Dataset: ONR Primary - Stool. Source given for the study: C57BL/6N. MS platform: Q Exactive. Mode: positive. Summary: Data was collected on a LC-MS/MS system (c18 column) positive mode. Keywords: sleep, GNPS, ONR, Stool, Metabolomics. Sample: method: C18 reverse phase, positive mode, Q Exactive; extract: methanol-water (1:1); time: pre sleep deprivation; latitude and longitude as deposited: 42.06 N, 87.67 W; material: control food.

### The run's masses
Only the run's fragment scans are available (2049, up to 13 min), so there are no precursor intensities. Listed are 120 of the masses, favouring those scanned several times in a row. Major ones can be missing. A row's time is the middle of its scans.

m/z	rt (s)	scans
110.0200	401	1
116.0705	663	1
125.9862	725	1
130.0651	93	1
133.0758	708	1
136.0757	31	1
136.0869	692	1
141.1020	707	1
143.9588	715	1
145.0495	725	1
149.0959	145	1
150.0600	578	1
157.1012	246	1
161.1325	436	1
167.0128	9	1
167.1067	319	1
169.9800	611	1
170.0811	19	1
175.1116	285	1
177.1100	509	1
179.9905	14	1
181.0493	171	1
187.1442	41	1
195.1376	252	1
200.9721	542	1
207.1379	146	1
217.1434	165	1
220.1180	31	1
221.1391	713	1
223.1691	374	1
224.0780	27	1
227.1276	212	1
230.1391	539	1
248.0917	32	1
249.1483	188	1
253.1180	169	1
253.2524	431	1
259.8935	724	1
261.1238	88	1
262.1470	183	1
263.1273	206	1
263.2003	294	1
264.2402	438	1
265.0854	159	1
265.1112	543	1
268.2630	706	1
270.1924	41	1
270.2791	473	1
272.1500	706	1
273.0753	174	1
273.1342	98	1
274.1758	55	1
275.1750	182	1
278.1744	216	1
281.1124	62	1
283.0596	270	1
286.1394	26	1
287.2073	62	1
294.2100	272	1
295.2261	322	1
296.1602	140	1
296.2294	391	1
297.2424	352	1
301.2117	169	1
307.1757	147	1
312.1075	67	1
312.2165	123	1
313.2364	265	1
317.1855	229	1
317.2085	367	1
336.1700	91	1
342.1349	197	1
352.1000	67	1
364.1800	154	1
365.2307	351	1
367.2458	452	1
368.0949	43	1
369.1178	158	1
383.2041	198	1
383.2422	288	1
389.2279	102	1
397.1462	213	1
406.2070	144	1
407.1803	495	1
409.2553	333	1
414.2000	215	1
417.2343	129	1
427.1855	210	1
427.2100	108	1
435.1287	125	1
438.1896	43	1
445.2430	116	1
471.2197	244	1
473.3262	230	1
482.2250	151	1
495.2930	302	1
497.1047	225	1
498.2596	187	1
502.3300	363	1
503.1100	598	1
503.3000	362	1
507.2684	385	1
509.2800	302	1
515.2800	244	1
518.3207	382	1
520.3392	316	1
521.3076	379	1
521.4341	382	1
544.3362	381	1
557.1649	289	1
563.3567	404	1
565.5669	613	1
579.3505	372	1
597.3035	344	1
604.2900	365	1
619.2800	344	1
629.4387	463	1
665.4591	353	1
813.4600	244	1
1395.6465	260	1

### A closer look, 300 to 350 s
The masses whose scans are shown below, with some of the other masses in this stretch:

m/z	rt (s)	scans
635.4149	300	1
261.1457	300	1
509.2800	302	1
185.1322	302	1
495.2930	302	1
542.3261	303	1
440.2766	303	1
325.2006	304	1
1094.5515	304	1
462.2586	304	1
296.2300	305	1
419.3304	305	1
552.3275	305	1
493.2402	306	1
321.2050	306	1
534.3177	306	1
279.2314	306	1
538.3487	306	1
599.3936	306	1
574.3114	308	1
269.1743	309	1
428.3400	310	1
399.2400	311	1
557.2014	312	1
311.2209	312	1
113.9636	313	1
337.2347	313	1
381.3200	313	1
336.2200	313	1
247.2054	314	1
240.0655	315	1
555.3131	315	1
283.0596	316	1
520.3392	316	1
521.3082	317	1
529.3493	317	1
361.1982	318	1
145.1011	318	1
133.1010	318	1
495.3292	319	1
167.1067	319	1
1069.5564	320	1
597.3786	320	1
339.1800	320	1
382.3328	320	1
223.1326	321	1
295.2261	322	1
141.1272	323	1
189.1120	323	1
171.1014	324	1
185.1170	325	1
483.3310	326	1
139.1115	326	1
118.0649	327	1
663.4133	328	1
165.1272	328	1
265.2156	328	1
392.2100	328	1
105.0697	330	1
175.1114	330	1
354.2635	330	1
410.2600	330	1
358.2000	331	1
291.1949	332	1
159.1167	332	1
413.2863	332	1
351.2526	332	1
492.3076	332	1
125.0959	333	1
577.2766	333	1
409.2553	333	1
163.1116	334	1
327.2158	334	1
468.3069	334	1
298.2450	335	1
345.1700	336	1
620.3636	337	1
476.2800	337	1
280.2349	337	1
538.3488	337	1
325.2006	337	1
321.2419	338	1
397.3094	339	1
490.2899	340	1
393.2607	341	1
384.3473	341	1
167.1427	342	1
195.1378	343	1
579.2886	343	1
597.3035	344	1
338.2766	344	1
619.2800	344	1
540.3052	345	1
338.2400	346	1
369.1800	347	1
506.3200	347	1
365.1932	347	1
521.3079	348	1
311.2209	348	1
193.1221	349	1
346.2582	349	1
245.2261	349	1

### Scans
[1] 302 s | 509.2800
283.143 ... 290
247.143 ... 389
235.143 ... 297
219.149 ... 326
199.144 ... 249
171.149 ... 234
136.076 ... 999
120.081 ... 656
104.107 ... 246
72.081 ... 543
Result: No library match. Tentative formulas, best first: C33H37N2O3+ 0.25. Low-mass fragments fit 171.149 C9H19N2O+, 136.076 C8H10NO+, 120.081 C8H10N+, 104.107 C5H14NO+, 72.081 C4H10N+. Commonly read as 136.076 (tyrosine immonium), 120.081 (phenylalanine immonium), 104.107 (choline), though other structures fit.

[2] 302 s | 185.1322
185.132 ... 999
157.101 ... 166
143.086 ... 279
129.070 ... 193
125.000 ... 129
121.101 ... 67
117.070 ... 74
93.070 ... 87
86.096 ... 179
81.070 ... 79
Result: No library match. Formula: undetermined. Neutral losses: C2H4 to 157.101, C3H6 to 143.086, C4H8 to 129.070, C5H8 to 117.070. Low-mass fragments fit 157.101 C12H13+, 143.086 C11H11+, 129.070 C10H9+, 117.070 C9H9+, 93.070 C7H9+, 81.070 C6H9+.

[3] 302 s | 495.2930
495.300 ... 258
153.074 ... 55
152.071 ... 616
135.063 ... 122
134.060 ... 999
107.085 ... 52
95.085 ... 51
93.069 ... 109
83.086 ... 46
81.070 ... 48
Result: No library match. Formula: undetermined. Low-mass fragments fit 152.071 C8H10NO2+, 107.085 C8H11+, 95.085 C7H11+, 93.069 C7H9+.

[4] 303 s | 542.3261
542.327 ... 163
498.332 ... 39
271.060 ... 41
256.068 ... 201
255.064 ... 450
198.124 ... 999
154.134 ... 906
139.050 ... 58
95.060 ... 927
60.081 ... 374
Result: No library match. Formula: undetermined. Low-mass fragments fit 154.134 C8H16N3+, 139.050 C6H7N2O2+, 95.060 C5H7N2+, 60.081 C3H10N+.

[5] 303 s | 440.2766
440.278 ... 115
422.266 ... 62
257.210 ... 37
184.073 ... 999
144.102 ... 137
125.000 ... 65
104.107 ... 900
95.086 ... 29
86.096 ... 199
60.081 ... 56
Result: Level 3: LPC 12:0 | C20H42NO7P | [M+H]+.
Peak assignments:
  60.081 C3H10N+
  86.096 C5H12N+
  104.107 C5H14NO+
  125.000 C2H6O4P+
  144.102 C7H14NO2+
  184.073 C5H15NO4P+
  422.266 C20H41NO6P+ loss of H2O
  440.278 C20H43NO7P+ precursor

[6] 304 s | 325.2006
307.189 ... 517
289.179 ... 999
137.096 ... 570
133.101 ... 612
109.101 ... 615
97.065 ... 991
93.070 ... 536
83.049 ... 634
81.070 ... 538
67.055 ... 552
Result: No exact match. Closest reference: FA 18:2;O3 ([M+H-2H2O]+ 293.2111), shifted by +31.9898 (+O2). Ion formula C18H29O5+. Most simply two more oxygens, position undetermined. Treat the relationship as a lead only.
Peak assignments:
  67.055 C5H7+
  81.070 C6H9+
  93.070 C7H9+
  97.065 C6H9O+
  109.101 C8H13+
  133.101 C10H13+ loss of C8H16O5
  137.096 C9H13O+ loss of C9H16O4
  289.179 C18H25O3+ loss of 2 H2O

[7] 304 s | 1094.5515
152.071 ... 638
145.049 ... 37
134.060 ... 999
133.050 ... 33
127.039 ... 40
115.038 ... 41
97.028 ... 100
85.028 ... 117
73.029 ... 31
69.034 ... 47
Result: Composition C55H84NO21+; not identified further.
Peak assignments:
  69.034 C4H5O+
  85.028 C4H5O2+
  97.028 C5H5O2+
  115.038 C5H7O3+
  127.039 C6H7O3+
  134.060 C8H8NO+
  152.071 C8H10NO2+

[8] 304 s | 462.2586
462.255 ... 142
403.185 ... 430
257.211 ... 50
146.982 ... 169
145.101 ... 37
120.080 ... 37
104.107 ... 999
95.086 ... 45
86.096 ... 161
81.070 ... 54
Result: Appears at about the same time as scan 5, and the two masses fit one molecule, C20H42NO7P, as [M+H]+ there and [M+Na]+ here. Probably LPC 12:0, C20H42NO7P, as [M+Na]+.
Peak assignments:
  81.070 C6H9+
  86.096 C5H12N+
  95.086 C7H11+
  104.107 C5H14NO+
  146.982 C2H5NaO4P+
  257.211 C15H29O3+
  403.185 C17H33NaO7P+ loss of C3H9N
  462.255 C20H42NNaO7P+ precursor

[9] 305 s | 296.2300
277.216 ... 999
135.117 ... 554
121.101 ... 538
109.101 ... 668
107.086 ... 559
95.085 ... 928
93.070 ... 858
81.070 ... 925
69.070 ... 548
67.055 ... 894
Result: Composition C18H31O3+; not identified further. What was isolated is the M+1 isotope of that ion.

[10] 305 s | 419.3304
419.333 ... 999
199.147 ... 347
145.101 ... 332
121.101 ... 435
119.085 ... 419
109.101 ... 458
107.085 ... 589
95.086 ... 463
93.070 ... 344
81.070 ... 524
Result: Ion formula probably C30H43O+.
Peak assignments:
  81.070 C6H9+
  93.070 C7H9+
  95.086 C7H11+
  107.085 C8H11+
  109.101 C8H13+
  119.085 C9H11+
  121.101 C9H13+
  145.101 C11H13+
  199.147 C15H19+
  419.333 C30H43O+ precursor

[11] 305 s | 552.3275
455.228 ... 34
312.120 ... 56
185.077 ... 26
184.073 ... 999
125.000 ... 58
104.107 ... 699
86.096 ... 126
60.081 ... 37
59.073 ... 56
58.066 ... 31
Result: A weak lead: LPC 18:2;O2, C26H50NO9P, [M+H]+.
Peak assignments:
  86.096 C5H12N+
  104.107 C5H14NO+
  125.000 C2H6O4P+
  184.073 C5H15NO4P+
  312.120 C11H23NO7P+

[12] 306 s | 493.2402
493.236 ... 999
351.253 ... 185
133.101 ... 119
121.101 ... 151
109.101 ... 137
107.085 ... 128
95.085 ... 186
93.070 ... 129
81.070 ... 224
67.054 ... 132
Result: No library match. Formula: undetermined. Low-mass fragments fit 133.101 C10H13+, 121.101 C9H13+, 109.101 C8H13+, 107.085 C8H11+, 95.085 C7H11+, 93.070 C7H9+, 81.070 C6H9+, 67.054 C5H7+.

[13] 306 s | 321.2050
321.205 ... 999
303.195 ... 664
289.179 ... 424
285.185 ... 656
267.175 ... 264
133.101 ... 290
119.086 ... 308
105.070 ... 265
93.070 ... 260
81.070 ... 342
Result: Composition C19H29O4+; not identified further.
Peak assignments:
  81.070 C6H9+
  93.070 C7H9+
  105.070 C8H9+
  119.086 C9H11+
  133.101 C10H13+ loss of C9H16O4
  267.175 C19H23O+ loss of 3 H2O
  285.185 C19H25O2+ loss of 2 H2O
  289.179 C18H25O3+ loss of CH4O
  303.195 C19H27O3+ loss of H2O
  321.205 C19H29O4+ precursor

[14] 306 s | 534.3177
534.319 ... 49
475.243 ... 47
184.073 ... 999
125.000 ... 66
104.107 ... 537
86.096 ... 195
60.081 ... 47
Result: Appears at about the same time as scan 11, and the two masses fit one molecule, C26H50NO9P, as [M+H]+ there and [M+H-H2O]+ here. Going by this scan only: Probably PC 18:2, C26H48NO8P, as [M+H]+.
Peak assignments:
  60.081 C3H10N+
  86.096 C5H12N+
  104.107 C5H14NO+
  125.000 C2H6O4P+
  184.073 C5H15NO4P+
  534.319 C26H49NO8P+ precursor

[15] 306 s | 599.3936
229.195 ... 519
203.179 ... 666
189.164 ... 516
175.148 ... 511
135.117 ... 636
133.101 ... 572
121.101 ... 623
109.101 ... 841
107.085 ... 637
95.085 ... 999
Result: [M+H-2H2O]+ of C36H58O9; a weak lead is soyasapogenol B 3-O-beta-glucuronide, CC1(C)CC(O)C2(C)CCC3(C)C(=CCC4C5(C)CCC(OC6OC(C(=O)O)C(O)C(O)C6O)C(C)(CO)C5CCC43C)C2C1 or something close to it.
Structure candidates for C36H58O9 [M+H-2H2O]+, most likely first:
  soyasapogenol B 3-O-beta-glucuronide, CC1(C)CC(O)C2(C)CCC3(C)C(=CCC4C5(C)CCC(OC6OC(C(=O)O)C(O)C(O)C6O)C(C)(CO)C5CCC43C)C2C1: 24%
  not listed: 76%
Peak assignments:
  95.085 C7H11+
  107.085 C8H11+
  109.101 C8H13+
  121.101 C9H13+
  133.101 C10H13+
  135.117 C10H15+
  175.148 C13H19+
  189.164 C14H21+
  203.179 C15H23+
  229.195 C17H25+

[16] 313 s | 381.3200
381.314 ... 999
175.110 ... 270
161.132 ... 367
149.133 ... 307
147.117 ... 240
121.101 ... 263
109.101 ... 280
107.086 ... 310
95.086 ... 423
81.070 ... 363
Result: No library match. Formula: undetermined. Low-mass fragments fit 161.132 C12H17+, 149.133 C11H17+, 147.117 C11H15+, 121.101 C9H13+, 109.101 C8H13+, 107.086 C8H11+, 95.086 C7H11+, 81.070 C6H9+.

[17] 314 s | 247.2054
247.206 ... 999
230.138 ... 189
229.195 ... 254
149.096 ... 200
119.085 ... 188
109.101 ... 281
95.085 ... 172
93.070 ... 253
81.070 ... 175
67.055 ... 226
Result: A weak lead: FA 17:3, C17H28O2, [M+H-H2O]+.
Peak assignments:
  67.055 C5H7+ loss of C12H20O
  81.070 C6H9+ loss of C11H18O
  93.070 C7H9+ loss of C10H18O
  95.085 C7H11+ loss of C10H16O
  109.101 C8H13+ loss of C9H14O
  119.085 C9H11+ loss of C8H16O
  149.096 C10H13O+ loss of C7H14
  229.195 C17H25+ loss of H2O
  247.206 C17H27O+ precursor

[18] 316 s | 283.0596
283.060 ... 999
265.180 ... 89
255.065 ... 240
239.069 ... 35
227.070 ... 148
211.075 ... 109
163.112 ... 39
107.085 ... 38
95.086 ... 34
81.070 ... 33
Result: Ion formula probably C16H11O5+.
Peak assignments:
  211.075 C14H11O2+ loss of C2O3
  227.070 C14H11O3+ loss of C2O2
  239.069 C15H11O3+ loss of CO2
  255.065 C15H11O4+ loss of CO
  283.060 C16H11O5+ precursor

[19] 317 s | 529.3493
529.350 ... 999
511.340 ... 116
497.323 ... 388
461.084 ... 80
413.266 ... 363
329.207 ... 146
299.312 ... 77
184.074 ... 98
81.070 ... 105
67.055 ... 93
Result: Ion formula probably C30H50NaO6+.
Structure candidates for C30H50O6 [M+Na]+, most likely first:
  CCCCCC(=O)OC1CCC2(C)C(C1)CC(O)C1C2CC(O)C2(C)C(C(C)CCC(=O)O)CCC12: 29%
  Gymnemagenin, CC1(C)CC2C3=CCC4C5(C)CCC(O)C(C)(CO)C5CCC4(C)C3(C)CC(O)C2(CO)C(O)C1O: 11%
  not listed: 60%
Peak assignments:
  67.055 C5H7+
  81.070 C6H9+
  329.207 C19H30NaO3+
  413.266 C24H38NaO4+ loss of C6H12O2
  497.323 C29H46NaO5+ loss of CH4O
  511.340 C30H48NaO5+ loss of H2O
  529.350 C30H50NaO6+ precursor

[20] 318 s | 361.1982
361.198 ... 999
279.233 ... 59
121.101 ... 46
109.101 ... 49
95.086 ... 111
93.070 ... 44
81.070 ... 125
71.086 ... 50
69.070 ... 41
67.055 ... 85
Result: Ion formula probably C19H30NaO5+. This ion alone may not settle the call.
Peak assignments:
  67.055 C5H7+
  69.070 C5H9+
  71.086 C5H11+
  81.070 C6H9+
  93.070 C7H9+
  95.086 C7H11+
  109.101 C8H13+
  121.101 C9H13+
  361.198 C19H30NaO5+ precursor

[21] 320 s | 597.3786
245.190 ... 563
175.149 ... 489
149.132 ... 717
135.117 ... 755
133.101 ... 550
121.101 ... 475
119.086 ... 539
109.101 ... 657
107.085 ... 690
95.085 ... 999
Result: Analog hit: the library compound | CC(=O)OCC1(C)C(OC(C)=O)CCC2(C)CC3CCC4=C(CC(=O)C5C4(C)CCC(OC(C)=O)C5(C)C)CC3(C)CC21 | [M+H]+ | delta -2.0157 | -H2. Likely C36H52O7, observed as [M+H]+. Treat the relationship as a lead only.
Peak assignments:
  95.085 C7H11+
  107.085 C8H11+
  109.101 C8H13+
  119.086 C9H11+
  121.101 C9H13+
  133.101 C10H13+
  135.117 C10H15+
  149.132 C11H17+
  175.149 C13H19+
  245.190 C17H25O+

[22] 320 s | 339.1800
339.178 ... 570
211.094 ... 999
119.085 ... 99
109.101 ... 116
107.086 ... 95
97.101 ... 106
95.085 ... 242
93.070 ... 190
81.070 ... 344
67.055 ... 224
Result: Ion formula probably C18H27O6+. This spectrum alone may not be enough to confirm it.
Structure candidates for C18H26O6 [M+H]+, most likely first:
  bis(3-hydroxy-2,2-dimethylpropyl) benzene-1,4-dicarboxylate, CC(C)(CO)COC(=O)c1ccc(C(=O)OCC(C)(C)CO)cc1: 18%
  bis(5-hydroxypentyl) benzene-1,4-dicarboxylate, O=C(OCCCCCO)c1ccc(C(=O)OCCCCCO)cc1: 12%
  not listed: 70%
Peak assignments:
  67.055 C5H7+
  81.070 C6H9+
  93.070 C7H9+
  95.085 C7H11+
  97.101 C7H13+
  107.086 C8H11+
  109.101 C8H13+
  119.085 C9H11+
  339.178 C18H27O6+ precursor

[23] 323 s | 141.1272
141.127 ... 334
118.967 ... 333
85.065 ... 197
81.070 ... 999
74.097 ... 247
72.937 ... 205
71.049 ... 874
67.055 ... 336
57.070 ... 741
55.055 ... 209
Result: C9H17O+; most likely C9H16O as [M+H]+. No structure assigned.
Structure candidates for C9H16O [M+H]+, most likely first:
  3,6-dimethylhepta-1,5-dien-3-ol, C=CC(C)(O)CC=C(C)C: 8%
  1-Nonen-4-one, C=CCC(=O)CCCCC: 3%
  not listed: 89%
Peak assignments:
  55.055 C4H7+ loss of C5H10O
  57.070 C4H9+ loss of C5H8O
  67.055 C5H7+ loss of C4H10O
  71.049 C4H7O+ loss of C5H10
  81.070 C6H9+ loss of C3H8O
  85.065 C5H9O+ loss of C4H8
  141.127 C9H17O+ precursor

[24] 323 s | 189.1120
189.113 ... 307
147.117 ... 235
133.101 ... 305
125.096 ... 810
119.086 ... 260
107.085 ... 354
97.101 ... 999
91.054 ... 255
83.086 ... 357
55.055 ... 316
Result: Composition C9H17O4+; not identified further.
Peak assignments:
  55.055 C4H7+ loss of C5H10O4
  83.086 C6H11+ loss of C3H6O4
  91.054 C7H7+
  97.101 C7H13+ loss of C2H4O4
  107.085 C8H11+
  125.096 C8H13O+ loss of CH2O2 + H2O
  189.113 C9H17O4+ precursor

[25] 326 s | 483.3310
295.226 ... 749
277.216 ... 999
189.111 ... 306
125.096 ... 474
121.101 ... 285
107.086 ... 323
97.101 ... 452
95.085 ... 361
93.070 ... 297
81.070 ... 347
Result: Composition C27H47O7+; not identified further. This ion alone may not settle the call.
Peak assignments:
  81.070 C6H9+
  93.070 C7H9+
  95.085 C7H11+
  97.101 C7H13+
  107.086 C8H11+
  121.101 C9H13+
  125.096 C8H13O+
  189.111 C9H17O4+
  277.216 C18H29O2+
  295.226 C18H31O3+ loss of C9H16O4

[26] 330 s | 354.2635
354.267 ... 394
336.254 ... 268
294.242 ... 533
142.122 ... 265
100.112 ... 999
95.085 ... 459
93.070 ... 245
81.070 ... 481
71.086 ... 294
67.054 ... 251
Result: Composition C20H36NO4+; not identified further.
Peak assignments:
  67.054 C5H7+
  71.086 C5H11+
  81.070 C6H9+
  93.070 C7H9+
  95.085 C7H11+
  294.242 C18H32NO2+ loss of C2H4O2
  336.254 C20H34NO3+ loss of H2O
  354.267 C20H36NO4+ precursor

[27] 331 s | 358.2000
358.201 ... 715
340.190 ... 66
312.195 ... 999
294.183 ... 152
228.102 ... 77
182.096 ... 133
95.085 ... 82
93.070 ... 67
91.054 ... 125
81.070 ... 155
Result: Composition C21H28NO4+; not identified further.
Peak assignments:
  81.070 C6H9+
  91.054 C7H7+
  93.070 C7H9+
  95.085 C7H11+
  182.096 C13H12N+ loss of C8H16O4
  228.102 C14H14NO2+ loss of C7H14O2
  294.183 C17H26O4+•
  312.195 C20H26NO2+ loss of CH2O2
  340.190 C21H26NO3+ loss of H2O
  358.201 C21H28NO4+ precursor

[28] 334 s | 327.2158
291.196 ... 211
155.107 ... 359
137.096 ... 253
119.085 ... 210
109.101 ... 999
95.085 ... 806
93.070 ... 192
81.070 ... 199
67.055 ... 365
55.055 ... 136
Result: Composition C18H31O5+; not identified further.
Peak assignments:
  55.055 C4H7+
  67.055 C5H7+
  81.070 C6H9+
  93.070 C7H9+
  95.085 C7H11+
  109.101 C8H13+
  119.085 C9H11+
  137.096 C9H13O+ loss of C9H18O4
  155.107 C9H15O2+ loss of C9H16O3
  291.196 C18H27O3+ loss of 2 H2O

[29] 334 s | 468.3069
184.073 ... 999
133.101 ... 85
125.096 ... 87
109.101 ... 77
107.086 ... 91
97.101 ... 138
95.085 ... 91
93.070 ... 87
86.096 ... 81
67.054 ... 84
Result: Ion formula probably C22H47NO7P+. Likely class: Glycerophospholipids.
Peak assignments:
  67.054 C5H7+
  86.096 C5H12N+
  93.070 C7H9+
  95.085 C7H11+
  97.101 C7H13+
  107.086 C8H11+
  109.101 C8H13+
  125.096 C8H13O+
  133.101 C10H13+
  184.073 C5H15NO4P+

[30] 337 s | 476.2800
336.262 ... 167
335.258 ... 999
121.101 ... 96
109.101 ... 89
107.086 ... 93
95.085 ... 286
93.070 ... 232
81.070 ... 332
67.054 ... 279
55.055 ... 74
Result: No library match. Formula: undetermined. Low-mass fragments fit 121.101 C9H13+, 109.101 C8H13+, 107.086 C8H11+, 95.085 C7H11+, 93.070 C7H9+, 81.070 C6H9+, 67.054 C5H7+, 55.055 C4H7+.

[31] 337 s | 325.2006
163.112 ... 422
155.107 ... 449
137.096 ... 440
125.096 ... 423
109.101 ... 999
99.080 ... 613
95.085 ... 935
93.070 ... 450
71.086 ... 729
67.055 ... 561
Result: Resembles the [M+H-H2O]+ spectrum of FA 18:3;O2 (m/z 293.2111); the precursor differs by +O2. That gives C18H29O5+. The link is tentative.
Peak assignments:
  67.055 C5H7+
  93.070 C7H9+
  95.085 C7H11+
  109.101 C8H13+
  125.096 C8H13O+
  137.096 C9H13O+ loss of C9H16O4
  155.107 C9H15O2+ loss of C9H14O3
  163.112 C11H15O+ loss of C7H14O4

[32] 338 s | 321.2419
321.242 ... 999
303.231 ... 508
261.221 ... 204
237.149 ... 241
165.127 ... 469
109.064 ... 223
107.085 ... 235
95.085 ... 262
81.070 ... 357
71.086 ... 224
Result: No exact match. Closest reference: 8-hydroxy-8-(3-octyloxiran-2-yl)octanoic acid, CCCCCCCCC1OC1C(O)CCCCCCC(=O)O ([M+H-2H2O]+ 279.2319), shifted by +42.0106 (+C2H2O). Ion formula C20H33O3+. Suggests an acetyl group added. The link is tentative.
Peak assignments:
  71.086 C5H11+
  81.070 C6H9+
  95.085 C7H11+
  107.085 C8H11+
  109.064 C7H9O+
  165.127 C11H17O+ loss of C9H16O2
  237.149 C14H21O3+ loss of C6H12
  261.221 C18H29O+ loss of C2H4O2
  303.231 C20H31O2+ loss of H2O
  321.242 C20H33O3+ precursor

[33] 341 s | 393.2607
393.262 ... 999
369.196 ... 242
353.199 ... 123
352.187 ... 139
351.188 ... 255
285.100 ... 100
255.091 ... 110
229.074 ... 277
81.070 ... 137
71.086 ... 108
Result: Ion formula probably C21H38NaO5+. This ion alone may not settle the call.

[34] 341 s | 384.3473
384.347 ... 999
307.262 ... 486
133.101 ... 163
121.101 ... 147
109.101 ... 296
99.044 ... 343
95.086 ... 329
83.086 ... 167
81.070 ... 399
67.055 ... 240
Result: Ion formula probably C23H46NO3+.
Peak assignments:
  67.055 C5H7+
  81.070 C6H9+
  83.086 C6H11+
  95.086 C7H11+
  99.044 C5H7O2+
  109.101 C8H13+
  121.101 C9H13+
  133.101 C10H13+
  307.262 C20H35O2+
  384.347 C23H46NO3+ precursor

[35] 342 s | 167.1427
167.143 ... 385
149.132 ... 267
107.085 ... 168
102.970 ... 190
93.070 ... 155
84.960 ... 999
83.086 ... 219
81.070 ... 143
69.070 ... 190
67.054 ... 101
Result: Composition C11H19O+; not identified further.
Peak assignments:
  67.054 C5H7+ loss of C6H12O
  69.070 C5H9+ loss of C6H10O
  81.070 C6H9+ loss of C5H10O
  83.086 C6H11+ loss of C5H8O
  93.070 C7H9+ loss of C4H10O
  107.085 C8H11+ loss of C3H8O
  149.132 C11H17+ loss of H2O
  167.143 C11H19O+ precursor

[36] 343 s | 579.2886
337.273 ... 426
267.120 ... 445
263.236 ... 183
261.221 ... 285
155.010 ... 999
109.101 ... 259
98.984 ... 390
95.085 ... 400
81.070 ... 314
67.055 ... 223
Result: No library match. Formula: undetermined. Low-mass fragments fit 109.101 C8H13+, 95.085 C7H11+, 81.070 C6H9+, 67.055 C5H7+.

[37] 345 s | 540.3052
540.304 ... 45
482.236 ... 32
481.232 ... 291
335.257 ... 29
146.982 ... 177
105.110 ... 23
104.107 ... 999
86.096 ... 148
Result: C26H48NNaO7P+; most likely C26H48NO7P as [M+Na]+. No structure assigned. Likely class: Glycerophospholipids.
Peak assignments:
  86.096 C5H12N+
  104.107 C5H14NO+
  146.982 C2H5NaO4P+
  481.232 C23H39NaO7P+ loss of C3H9N
  540.304 C26H48NNaO7P+ precursor

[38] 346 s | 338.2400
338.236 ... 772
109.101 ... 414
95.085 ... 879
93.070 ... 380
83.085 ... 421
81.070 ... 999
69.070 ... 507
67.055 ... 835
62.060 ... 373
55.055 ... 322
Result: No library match. Formula: undetermined. Low-mass fragments fit 109.101 C8H13+, 95.085 C7H11+, 93.070 C7H9+, 83.085 C6H11+, 81.070 C6H9+, 69.070 C5H9+, 67.055 C5H7+, 62.060 C2H8NO+, 55.055 C4H7+.

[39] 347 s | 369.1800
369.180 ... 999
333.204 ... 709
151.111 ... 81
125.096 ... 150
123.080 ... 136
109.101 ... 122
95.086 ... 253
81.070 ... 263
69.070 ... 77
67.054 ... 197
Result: C18H31ClNaO4+; most likely C18H31ClO4 as [M+Na]+. No structure assigned. A better scan would help confirm this.
Peak assignments:
  67.054 C5H7+
  69.070 C5H9+
  81.070 C6H9+
  95.086 C7H11+
  109.101 C8H13+
  123.080 C8H11O+
  125.096 C8H13O+
  151.111 C10H15O+
  333.204 C18H30NaO4+ loss of HCl
  369.180 C18H31ClNaO4+ precursor

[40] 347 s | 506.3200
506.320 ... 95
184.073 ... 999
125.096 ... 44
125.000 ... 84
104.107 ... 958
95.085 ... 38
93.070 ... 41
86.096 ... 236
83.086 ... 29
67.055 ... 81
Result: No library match. Tentative formulas, best first: C25H45N3NaO6+ 0.13. Low-mass fragments fit 104.107 C5H14NO+, 86.096 C5H12N+, 67.055 C5H7+. Commonly read as 104.107 (choline), though other structures fit.

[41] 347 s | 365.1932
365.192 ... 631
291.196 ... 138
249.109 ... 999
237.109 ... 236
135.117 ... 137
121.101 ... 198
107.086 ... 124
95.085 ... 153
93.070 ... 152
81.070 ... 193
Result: Ion formula probably C18H30NaO6+.
Peak assignments:
  81.070 C6H9+
  93.070 C7H9+
  95.085 C7H11+
  107.086 C8H11+
  121.101 C9H13+
  135.117 C10H15+
  237.109 C11H18NaO4+ loss of C7H12O2
  249.109 C12H18NaO4+ loss of C6H12O2
  291.196 C18H27O3+
  365.192 C18H30NaO6+ precursor

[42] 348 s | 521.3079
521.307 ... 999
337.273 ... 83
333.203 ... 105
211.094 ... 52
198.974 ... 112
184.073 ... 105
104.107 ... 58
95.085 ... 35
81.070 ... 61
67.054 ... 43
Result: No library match. Formula: undetermined. Low-mass fragments fit 104.107 C5H14NO+, 95.085 C7H11+, 81.070 C6H9+, 67.054 C5H7+. Commonly read as 104.107 (choline), though other structures fit.

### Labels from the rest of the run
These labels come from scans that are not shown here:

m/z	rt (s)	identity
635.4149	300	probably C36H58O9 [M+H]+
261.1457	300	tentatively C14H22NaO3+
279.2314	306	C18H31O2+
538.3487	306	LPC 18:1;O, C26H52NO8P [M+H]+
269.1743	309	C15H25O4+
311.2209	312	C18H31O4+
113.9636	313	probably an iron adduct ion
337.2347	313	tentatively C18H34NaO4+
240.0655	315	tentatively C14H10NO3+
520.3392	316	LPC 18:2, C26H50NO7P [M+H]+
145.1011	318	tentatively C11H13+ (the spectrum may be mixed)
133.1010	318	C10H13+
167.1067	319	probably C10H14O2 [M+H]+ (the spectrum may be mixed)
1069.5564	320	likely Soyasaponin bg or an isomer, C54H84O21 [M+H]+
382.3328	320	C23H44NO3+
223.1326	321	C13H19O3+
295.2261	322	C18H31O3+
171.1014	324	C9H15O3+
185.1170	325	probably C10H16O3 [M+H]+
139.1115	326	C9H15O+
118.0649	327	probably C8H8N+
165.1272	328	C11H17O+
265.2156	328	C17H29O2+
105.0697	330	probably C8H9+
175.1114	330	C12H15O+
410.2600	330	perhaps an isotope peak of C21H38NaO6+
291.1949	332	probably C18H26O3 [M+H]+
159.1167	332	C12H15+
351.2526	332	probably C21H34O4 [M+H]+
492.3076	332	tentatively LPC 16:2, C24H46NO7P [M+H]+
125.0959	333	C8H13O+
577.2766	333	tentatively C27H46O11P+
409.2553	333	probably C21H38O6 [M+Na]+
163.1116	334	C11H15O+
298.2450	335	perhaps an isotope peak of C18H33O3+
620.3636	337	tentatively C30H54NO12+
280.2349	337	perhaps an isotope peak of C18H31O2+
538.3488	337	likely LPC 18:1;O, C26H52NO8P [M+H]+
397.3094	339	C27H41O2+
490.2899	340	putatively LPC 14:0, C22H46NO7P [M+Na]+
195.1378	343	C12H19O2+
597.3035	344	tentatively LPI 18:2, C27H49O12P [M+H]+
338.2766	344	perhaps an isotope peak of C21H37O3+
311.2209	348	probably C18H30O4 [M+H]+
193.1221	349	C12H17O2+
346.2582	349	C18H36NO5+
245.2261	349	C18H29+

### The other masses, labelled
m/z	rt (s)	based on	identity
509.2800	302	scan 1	unassigned
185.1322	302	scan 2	unassigned
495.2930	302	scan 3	unassigned
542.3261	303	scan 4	unassigned
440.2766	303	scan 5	LPC 12:0, C20H42NO7P [M+H]+
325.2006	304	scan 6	C18H29O5+
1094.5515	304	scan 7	C55H84NO21+
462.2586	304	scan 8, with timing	probably [M+Na]+ of the molecule that gives 440.2766 (LPC 12:0)
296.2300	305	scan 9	perhaps an isotope peak of C18H31O3+
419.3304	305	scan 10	tentatively C30H43O+
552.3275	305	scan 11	tentatively LPC 18:2;O2, C26H50NO9P [M+H]+
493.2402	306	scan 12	unassigned
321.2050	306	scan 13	C19H29O4+
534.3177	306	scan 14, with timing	likely PC 18:2, C26H48NO8P [M+H]+, though it may just be [M+H-H2O]+ of the molecule that gives 552.3275 (tentatively LPC 18:2;O2)
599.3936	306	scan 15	tentatively soyasapogenol B 3-O-beta-glucuronide or an isomer, C36H58O9 [M+H-2H2O]+
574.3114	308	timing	probably [M+Na]+ of the molecule that gives 552.3275 (tentatively LPC 18:2;O2)
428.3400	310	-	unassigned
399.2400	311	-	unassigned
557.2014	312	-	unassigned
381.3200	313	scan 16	unassigned
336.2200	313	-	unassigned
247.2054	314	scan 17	tentatively FA 17:3, C17H28O2 [M+H-H2O]+
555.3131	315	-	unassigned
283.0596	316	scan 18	tentatively C16H11O5+
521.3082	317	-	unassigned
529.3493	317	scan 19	tentatively C30H50NaO6+
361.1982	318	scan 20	tentatively C19H30NaO5+
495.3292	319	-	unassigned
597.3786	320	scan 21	probably C36H52O7 [M+H]+
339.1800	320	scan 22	tentatively C18H27O6+
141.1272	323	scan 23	probably C9H16O [M+H]+
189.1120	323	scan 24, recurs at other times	C9H17O4+ (perhaps background, or a peak's tail)
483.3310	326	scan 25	probably C27H47O7+
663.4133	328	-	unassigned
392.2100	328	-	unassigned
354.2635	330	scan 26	C20H36NO4+
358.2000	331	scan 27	C21H28NO4+
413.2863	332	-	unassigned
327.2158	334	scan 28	C18H31O5+
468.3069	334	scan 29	tentatively C22H47NO7P+
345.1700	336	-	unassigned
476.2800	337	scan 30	unassigned
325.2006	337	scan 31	C18H29O5+
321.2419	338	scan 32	C20H33O3+
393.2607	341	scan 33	tentatively C21H38NaO5+
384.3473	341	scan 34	tentatively C23H46NO3+
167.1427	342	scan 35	C11H19O+
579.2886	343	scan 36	unassigned
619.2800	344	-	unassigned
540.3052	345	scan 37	probably C26H48NO7P [M+Na]+
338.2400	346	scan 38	unassigned
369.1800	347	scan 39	probably C18H31ClO4 [M+Na]+
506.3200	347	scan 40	unassigned
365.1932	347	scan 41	tentatively C18H30NaO6+
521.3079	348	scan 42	unassigned

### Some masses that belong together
- At 303 s, 2 masses probably come from one molecule, LPC 12:0 (C20H42NO7P): 440.2766 [M+H]+ and 462.2586 [M+Na]+.
- At 305 s, 2 masses probably come from one molecule, tentatively LPC 18:2;O2 (C26H50NO9P): 552.3275 [M+H]+ and 574.3114 [M+Na]+.